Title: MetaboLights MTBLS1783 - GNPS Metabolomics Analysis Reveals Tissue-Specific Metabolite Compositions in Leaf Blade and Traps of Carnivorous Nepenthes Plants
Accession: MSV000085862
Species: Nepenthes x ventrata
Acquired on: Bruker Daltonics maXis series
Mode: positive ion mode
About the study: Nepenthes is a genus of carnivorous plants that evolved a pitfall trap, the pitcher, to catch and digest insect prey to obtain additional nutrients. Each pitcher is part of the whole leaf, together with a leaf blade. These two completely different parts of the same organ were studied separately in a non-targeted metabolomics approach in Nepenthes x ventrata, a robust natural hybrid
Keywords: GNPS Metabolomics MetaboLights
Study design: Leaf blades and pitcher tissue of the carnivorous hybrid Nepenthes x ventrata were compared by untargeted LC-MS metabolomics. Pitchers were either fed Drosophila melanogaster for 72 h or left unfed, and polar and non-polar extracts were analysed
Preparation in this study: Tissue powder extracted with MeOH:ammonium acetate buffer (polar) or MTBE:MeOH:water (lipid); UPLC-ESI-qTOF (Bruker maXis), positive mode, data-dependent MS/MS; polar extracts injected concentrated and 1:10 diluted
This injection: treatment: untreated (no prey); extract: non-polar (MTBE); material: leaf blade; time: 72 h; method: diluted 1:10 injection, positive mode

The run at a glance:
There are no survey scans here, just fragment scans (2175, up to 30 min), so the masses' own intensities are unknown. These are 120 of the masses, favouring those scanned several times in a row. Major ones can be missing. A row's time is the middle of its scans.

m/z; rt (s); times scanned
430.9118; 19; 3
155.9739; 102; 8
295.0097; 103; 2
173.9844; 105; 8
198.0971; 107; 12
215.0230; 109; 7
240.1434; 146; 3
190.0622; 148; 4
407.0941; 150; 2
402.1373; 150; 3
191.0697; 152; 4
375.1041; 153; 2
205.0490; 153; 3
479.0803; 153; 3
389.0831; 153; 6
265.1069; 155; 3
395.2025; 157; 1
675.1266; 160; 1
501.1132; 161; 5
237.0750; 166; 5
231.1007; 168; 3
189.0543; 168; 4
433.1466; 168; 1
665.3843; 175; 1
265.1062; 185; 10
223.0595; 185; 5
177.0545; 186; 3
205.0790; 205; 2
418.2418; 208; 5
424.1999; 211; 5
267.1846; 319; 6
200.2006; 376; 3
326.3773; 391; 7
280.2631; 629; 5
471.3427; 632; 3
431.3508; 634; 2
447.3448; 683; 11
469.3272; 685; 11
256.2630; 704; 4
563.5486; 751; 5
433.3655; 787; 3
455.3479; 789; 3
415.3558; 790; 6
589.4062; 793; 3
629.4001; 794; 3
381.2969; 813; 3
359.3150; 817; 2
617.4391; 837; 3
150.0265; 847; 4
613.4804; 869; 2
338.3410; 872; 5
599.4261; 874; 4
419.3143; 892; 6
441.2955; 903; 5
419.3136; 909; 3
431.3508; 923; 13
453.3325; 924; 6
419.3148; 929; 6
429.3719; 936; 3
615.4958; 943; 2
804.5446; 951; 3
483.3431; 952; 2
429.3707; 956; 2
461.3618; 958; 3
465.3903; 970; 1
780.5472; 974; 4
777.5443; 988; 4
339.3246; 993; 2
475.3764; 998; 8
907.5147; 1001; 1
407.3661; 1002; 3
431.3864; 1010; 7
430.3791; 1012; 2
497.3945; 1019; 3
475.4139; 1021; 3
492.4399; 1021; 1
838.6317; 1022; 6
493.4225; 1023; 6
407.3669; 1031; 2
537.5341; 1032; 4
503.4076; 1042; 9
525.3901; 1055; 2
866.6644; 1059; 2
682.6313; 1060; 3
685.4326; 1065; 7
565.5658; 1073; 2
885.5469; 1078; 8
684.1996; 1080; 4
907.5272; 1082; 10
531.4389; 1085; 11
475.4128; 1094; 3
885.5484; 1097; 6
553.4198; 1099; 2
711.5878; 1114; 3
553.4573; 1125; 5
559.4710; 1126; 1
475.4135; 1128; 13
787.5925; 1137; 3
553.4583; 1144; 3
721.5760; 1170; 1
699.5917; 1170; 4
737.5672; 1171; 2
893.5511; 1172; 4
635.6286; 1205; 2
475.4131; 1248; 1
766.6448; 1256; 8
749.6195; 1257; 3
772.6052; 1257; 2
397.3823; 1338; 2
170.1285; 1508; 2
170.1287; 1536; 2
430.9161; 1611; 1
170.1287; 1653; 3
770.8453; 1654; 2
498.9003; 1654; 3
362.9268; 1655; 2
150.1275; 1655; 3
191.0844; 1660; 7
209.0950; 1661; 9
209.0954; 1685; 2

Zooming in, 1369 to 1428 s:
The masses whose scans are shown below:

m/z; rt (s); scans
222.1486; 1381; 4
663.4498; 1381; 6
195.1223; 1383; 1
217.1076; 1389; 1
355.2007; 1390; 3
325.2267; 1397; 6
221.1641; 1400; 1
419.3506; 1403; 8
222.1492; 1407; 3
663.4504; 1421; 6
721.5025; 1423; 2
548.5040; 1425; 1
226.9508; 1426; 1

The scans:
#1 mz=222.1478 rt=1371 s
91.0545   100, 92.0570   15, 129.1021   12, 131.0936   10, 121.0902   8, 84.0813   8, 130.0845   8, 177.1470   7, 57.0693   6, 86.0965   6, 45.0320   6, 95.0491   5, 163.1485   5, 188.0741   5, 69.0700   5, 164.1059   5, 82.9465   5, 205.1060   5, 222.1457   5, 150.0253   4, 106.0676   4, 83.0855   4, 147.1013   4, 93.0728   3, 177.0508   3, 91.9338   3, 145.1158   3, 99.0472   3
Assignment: Ion formula probably C13H20NO2+.
Peak formulas, by exact mass:
164.1059 = C10H14NO+
163.1485 = C12H19+
95.0491 = C6H7O+
91.0545 = C7H7+
86.0965 = C5H12N+
84.0813 = C5H10N+
69.0700 = C5H9+
57.0693 = C4H9+

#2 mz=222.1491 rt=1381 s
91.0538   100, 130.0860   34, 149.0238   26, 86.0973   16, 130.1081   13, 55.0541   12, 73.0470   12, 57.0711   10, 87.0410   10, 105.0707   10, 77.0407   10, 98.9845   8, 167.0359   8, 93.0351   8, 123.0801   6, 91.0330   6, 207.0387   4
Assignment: Ion formula probably C13H20NO2+.
Peak formulas, by exact mass:
130.0860 = C6H12NO2+
123.0801 = C8H11O+
105.0707 = C8H9+
91.0538 = C7H7+
86.0973 = C5H12N+
55.0541 = C4H7+

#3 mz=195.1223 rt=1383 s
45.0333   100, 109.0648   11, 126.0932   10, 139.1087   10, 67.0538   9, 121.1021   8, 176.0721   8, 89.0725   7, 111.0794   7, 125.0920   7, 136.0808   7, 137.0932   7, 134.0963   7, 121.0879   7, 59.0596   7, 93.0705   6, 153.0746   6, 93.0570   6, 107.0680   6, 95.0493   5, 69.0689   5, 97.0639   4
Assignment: Likely formula C8H18O5 ([M+H]+, ion C8H19O5+).
Peak formulas, by exact mass:
153.0746 = C5H13O5+
111.0794 = C7H11O+
109.0648 = C7H9O+
97.0639 = C6H9O+
95.0493 = C6H7O+
93.0705 = C7H9+
69.0689 = C5H9+
67.0538 = C5H7+
45.0333 = C2H5O+

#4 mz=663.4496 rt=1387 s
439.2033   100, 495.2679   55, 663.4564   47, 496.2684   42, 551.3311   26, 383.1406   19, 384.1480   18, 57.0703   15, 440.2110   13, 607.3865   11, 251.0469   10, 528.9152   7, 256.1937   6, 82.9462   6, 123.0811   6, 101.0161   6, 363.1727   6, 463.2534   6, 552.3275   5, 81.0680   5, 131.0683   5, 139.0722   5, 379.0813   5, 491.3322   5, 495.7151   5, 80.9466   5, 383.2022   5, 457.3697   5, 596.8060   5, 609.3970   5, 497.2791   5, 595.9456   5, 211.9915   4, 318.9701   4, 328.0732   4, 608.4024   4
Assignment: Likely Tris(2,4-di-tert-butylphenyl)phosphate, CC(C)(C)c1ccc(OP(=O)(Oc2ccc(C(C)(C)C)cc2C(C)(C)C)Oc2ccc(C(C)(C)C)cc2C(C)(C)C)c(C(C)(C)C)c1 (C42H63O4P, [M+H]+). Class: Organic phosphoric acids and derivatives.
Ranked candidates for C42H63O4P [M+H]+:
Tris(2,4-di-tert-butylphenyl)phosphate, CC(C)(C)c1ccc(OP(=O)(Oc2ccc(C(C)(C)C)cc2C(C)(C)C)Oc2ccc(C(C)(C)C)cc2C(C)(C)C)c(C(C)(C)C)c1 (76%)
none of these (24%)
Peak formulas, by exact mass:
663.4564 = C42H64O4P+ (precursor)
551.3311 = C34H48O4P+
497.2791 = C30H42O4P+
495.2679 = C30H40O4P+
440.2110 = C26H33O4P+•
439.2033 = C26H32O4P+
384.1480 = C22H25O4P+•
383.1406 = C22H24O4P+
251.0469 = C12H12O4P+
123.0811 = C8H11O+
57.0703 = C4H9+

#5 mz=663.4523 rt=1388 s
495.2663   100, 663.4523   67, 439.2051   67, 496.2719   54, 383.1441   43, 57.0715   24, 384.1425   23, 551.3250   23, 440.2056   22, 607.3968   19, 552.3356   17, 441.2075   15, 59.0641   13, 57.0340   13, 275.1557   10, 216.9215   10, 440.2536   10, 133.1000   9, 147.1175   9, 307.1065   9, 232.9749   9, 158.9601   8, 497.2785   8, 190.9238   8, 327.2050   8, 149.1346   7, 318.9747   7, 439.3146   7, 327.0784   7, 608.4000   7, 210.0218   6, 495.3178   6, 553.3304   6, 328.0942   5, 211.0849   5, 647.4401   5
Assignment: Likely Tris(2,4-di-tert-butylphenyl)phosphate, CC(C)(C)c1ccc(OP(=O)(Oc2ccc(C(C)(C)C)cc2C(C)(C)C)Oc2ccc(C(C)(C)C)cc2C(C)(C)C)c(C(C)(C)C)c1 (C42H63O4P, [M+H]+). Class: Organic phosphoric acids and derivatives.
Ranked candidates for C42H63O4P [M+H]+:
Tris(2,4-di-tert-butylphenyl)phosphate, CC(C)(C)c1ccc(OP(=O)(Oc2ccc(C(C)(C)C)cc2C(C)(C)C)Oc2ccc(C(C)(C)C)cc2C(C)(C)C)c(C(C)(C)C)c1 (80%)
none of these (20%)
Peak formulas, by exact mass:
663.4523 = C42H64O4P+ (precursor)
552.3356 = C34H49O4P+•
551.3250 = C34H48O4P+
497.2785 = C30H42O4P+
496.2719 = C30H41O4P+•
495.2663 = C30H40O4P+
439.2051 = C26H32O4P+
147.1175 = C11H15+
57.0340 = C3H5O+

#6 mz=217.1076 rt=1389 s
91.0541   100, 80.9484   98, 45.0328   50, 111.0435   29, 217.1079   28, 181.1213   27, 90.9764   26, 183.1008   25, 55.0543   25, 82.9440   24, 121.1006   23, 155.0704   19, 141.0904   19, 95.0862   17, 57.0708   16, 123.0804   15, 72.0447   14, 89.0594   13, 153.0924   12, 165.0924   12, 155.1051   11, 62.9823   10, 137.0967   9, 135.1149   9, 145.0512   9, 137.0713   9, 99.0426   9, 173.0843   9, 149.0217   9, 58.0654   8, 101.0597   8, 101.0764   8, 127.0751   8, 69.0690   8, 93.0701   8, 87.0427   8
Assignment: Ion formula probably C10H17O5+. This spectrum alone may not be enough to confirm it.
Ranked candidates:
Lactone G (AA-DEG), O=C1CCCCC(=O)OCCOCCO1 as [M+H]+ (12%)
bis(2-hydroxyethyl) hexanedioate, O=C(CCCCC(=O)OCCO)OCCO as [M+H-H2O]+ (11%)
6-[2-(2-hydroxyethoxy)ethoxy]-6-oxohexanoic acid, O=C(O)CCCCC(=O)OCCOCCO as [M+H-H2O]+ (5%)
none of these (72%)
Peak formulas, by exact mass:
217.1079 = C10H17O5+ (precursor)
155.0704 = C8H11O3+
141.0904 = C8H13O2+
137.0967 = C9H13O+
127.0751 = C7H11O2+
123.0804 = C8H11O+
121.1006 = C9H13+
111.0435 = C6H7O2+
101.0597 = C5H9O2+
95.0862 = C7H11+
93.0701 = C7H9+
91.0541 = C7H7+
89.0594 = C4H9O2+
69.0690 = C5H9+
57.0708 = C4H9+
55.0543 = C4H7+
45.0328 = C2H5O+

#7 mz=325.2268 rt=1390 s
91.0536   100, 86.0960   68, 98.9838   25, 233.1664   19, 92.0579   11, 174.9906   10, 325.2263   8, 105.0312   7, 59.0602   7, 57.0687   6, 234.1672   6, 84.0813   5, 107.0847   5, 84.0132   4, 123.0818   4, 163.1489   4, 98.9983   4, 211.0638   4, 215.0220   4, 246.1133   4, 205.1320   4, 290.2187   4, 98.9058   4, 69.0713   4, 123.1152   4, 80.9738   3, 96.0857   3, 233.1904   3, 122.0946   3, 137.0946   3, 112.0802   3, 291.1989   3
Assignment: Likely Denatonium, CC[N+](CC)(CC(=O)Nc1c(C)cccc1C)Cc1ccccc1 (C21H29N2O, [M]+). Class: Carboxylic acids and derivatives.
Ranked candidates for C21H29N2O [M]+:
Denatonium, CC[N+](CC)(CC(=O)Nc1c(C)cccc1C)Cc1ccccc1 (87%)
none of these (13%)
Peak formulas, by exact mass:
325.2263 = C21H29N2O+ (precursor)
107.0847 = C8H11+
91.0536 = C7H7+ benzyl/tropylium
86.0960 = C5H12N+
84.0813 = C5H10N+
59.0602 = C2H7N2+

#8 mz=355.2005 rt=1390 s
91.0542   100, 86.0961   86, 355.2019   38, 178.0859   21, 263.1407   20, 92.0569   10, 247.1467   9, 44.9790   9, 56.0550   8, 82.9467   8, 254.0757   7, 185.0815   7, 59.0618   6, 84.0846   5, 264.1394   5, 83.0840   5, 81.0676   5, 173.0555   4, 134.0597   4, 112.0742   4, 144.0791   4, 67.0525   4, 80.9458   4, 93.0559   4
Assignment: Ion formula probably C21H27N2O3+. This scan alone may not settle the call.
Peak formulas, by exact mass:
355.2019 = C21H27N2O3+ (precursor)
264.1394 = C18H18NO+
247.1467 = C19H19+
178.0859 = C10H12NO2+
134.0597 = C8H8NO+
91.0542 = C7H7+
86.0961 = C5H12N+

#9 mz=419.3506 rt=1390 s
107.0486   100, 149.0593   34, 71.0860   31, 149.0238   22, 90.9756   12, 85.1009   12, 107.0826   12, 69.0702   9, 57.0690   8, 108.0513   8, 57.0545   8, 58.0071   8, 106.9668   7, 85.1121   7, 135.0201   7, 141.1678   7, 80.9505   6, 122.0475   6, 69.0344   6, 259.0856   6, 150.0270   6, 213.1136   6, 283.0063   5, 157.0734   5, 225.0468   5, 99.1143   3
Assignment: Likely formula C27H46O3 ([M+H]+, ion C27H47O3+). Class: Fatty Acyls.
Ranked candidates for C27H46O3 [M+H]+:
octadecyl 3-(4-hydroxyphenyl)propanoate, CCCCCCCCCCCCCCCCCCOC(=O)CCc1ccc(O)cc1 (29%)
none of these (71%)
Peak formulas, by exact mass:
149.0593 = C9H9O2+
107.0486 = C7H7O+
85.1009 = C6H13+
71.0860 = C5H11+
69.0702 = C5H9+
69.0344 = C4H5O+
57.0690 = C4H9+

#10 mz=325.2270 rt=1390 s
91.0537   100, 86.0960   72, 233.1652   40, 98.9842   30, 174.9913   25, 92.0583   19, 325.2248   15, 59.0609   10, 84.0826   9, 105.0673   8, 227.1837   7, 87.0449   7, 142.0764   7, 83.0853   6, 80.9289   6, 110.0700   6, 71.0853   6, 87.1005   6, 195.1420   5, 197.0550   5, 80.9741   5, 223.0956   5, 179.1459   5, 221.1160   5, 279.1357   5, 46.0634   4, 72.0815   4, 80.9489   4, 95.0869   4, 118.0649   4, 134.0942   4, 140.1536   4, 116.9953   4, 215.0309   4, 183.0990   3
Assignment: Likely Denatonium, CC[N+](CC)(CC(=O)Nc1c(C)cccc1C)Cc1ccccc1 (C21H29N2O, [M]+). Class: Carboxylic acids and derivatives.
Ranked candidates for C21H29N2O [M]+:
Denatonium, CC[N+](CC)(CC(=O)Nc1c(C)cccc1C)Cc1ccccc1 (86%)
none of these (14%)
Peak formulas, by exact mass:
325.2248 = C21H29N2O+ (precursor)
233.1652 = C14H21N2O+
118.0649 = C8H8N+
91.0537 = C7H7+ benzyl/tropylium
86.0960 = C5H12N+
83.0853 = C6H11+
72.0815 = C4H10N+
71.0853 = C5H11+
59.0609 = C2H7N2+

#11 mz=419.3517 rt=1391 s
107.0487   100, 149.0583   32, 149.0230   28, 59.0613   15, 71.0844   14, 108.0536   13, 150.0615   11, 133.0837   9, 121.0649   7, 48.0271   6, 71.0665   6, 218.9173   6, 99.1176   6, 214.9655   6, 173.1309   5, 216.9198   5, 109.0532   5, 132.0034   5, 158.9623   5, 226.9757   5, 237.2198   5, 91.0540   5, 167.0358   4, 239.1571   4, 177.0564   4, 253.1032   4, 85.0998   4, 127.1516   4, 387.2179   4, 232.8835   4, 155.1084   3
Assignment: The ion is C27H47O3+. This scan alone may not settle the call.

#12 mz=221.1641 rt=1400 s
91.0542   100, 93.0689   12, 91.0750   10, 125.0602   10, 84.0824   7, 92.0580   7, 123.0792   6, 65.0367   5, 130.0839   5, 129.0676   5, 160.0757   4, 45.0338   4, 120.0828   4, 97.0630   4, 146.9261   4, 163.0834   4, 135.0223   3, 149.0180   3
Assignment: Ion formula probably C13H21N2O+. This scan alone may not settle the call.
Peak formulas, by exact mass:
93.0689 = C7H9+
91.0542 = C7H7+
45.0338 = C2H5O+

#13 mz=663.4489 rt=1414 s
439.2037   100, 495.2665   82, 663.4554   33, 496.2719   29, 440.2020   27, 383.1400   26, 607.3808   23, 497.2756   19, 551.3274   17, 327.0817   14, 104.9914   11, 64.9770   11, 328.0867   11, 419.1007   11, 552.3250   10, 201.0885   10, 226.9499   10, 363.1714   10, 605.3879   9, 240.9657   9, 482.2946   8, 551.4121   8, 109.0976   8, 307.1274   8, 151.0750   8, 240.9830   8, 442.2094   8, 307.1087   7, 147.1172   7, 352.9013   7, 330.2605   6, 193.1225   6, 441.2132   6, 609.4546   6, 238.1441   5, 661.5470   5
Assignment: Low-mass fragments fit 147.1172 C11H15+. No formula scored well. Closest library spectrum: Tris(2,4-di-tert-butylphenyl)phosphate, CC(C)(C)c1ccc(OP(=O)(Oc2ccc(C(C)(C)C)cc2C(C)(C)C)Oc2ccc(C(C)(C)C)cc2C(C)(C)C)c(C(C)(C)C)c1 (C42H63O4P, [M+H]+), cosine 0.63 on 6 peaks; too weak to name it.

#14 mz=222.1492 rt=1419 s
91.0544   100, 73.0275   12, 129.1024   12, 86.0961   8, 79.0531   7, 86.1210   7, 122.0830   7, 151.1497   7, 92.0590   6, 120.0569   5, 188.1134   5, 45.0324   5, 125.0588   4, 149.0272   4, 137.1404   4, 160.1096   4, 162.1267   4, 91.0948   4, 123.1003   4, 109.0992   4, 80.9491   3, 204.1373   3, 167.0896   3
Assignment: Ion formula probably C13H20NO2+.
Peak formulas, by exact mass:
162.1267 = C11H16N+
125.0588 = C7H9O2+
91.0544 = C7H7+
86.0961 = C5H12N+
73.0275 = C3H5O2+

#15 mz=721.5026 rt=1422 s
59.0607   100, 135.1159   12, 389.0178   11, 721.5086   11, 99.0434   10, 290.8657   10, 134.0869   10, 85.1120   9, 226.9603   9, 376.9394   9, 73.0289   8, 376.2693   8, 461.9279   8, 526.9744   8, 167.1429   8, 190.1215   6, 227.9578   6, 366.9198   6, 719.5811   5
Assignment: Low-mass fragments fit 135.1159 C10H15+, 73.0289 C3H5O2+, 59.0607 C2H7N2+. No formula scored well. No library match.

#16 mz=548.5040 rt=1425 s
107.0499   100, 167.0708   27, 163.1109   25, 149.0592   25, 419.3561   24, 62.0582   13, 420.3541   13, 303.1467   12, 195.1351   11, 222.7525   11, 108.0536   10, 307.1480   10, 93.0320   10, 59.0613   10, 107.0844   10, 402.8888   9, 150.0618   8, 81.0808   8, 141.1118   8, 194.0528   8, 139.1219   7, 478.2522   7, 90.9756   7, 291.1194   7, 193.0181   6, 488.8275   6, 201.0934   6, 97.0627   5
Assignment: Low-mass fragments fit 167.0708 C9H11O3+, 139.1219 C8H15N2+, 107.0499 C7H7O+. Tentative formulas, best first: C35H66NO3+ 0.45. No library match.

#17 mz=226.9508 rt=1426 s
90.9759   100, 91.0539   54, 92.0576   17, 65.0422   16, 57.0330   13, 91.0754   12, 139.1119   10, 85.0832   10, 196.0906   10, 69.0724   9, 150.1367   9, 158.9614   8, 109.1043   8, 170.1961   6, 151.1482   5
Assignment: No formula scored well. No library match.

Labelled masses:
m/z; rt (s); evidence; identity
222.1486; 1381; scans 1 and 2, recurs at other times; tentatively C13H20NO2+ (perhaps background, or a peak's tail)
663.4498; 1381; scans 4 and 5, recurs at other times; likely Tris(2,4-di-tert-butylphenyl)phosphate, C42H63O4P [M+H]+, usually a lab contaminant (perhaps background, or a peak's tail)
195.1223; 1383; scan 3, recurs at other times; probably C8H18O5 [M+H]+ (perhaps background, or a peak's tail)
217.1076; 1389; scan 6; tentatively C10H17O5+
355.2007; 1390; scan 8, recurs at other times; tentatively C21H27N2O3+ (perhaps background, or a peak's tail)
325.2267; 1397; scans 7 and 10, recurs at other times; likely Denatonium, C21H29N2O [M]+, usually a lab contaminant (perhaps background, or a peak's tail)
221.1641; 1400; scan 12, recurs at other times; tentatively C13H21N2O+ (perhaps background, or a peak's tail)
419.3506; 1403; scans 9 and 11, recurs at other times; probably C27H46O3 [M+H]+ (perhaps background, or a peak's tail)
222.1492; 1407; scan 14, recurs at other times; tentatively C13H20NO2+ (perhaps background, or a peak's tail)
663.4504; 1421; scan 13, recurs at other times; unknown (perhaps background, or a peak's tail)
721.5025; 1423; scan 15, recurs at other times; unknown (perhaps background, or a peak's tail)
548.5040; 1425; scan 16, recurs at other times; unknown (perhaps background, or a peak's tail)
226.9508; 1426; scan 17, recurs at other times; unknown (perhaps background, or a peak's tail)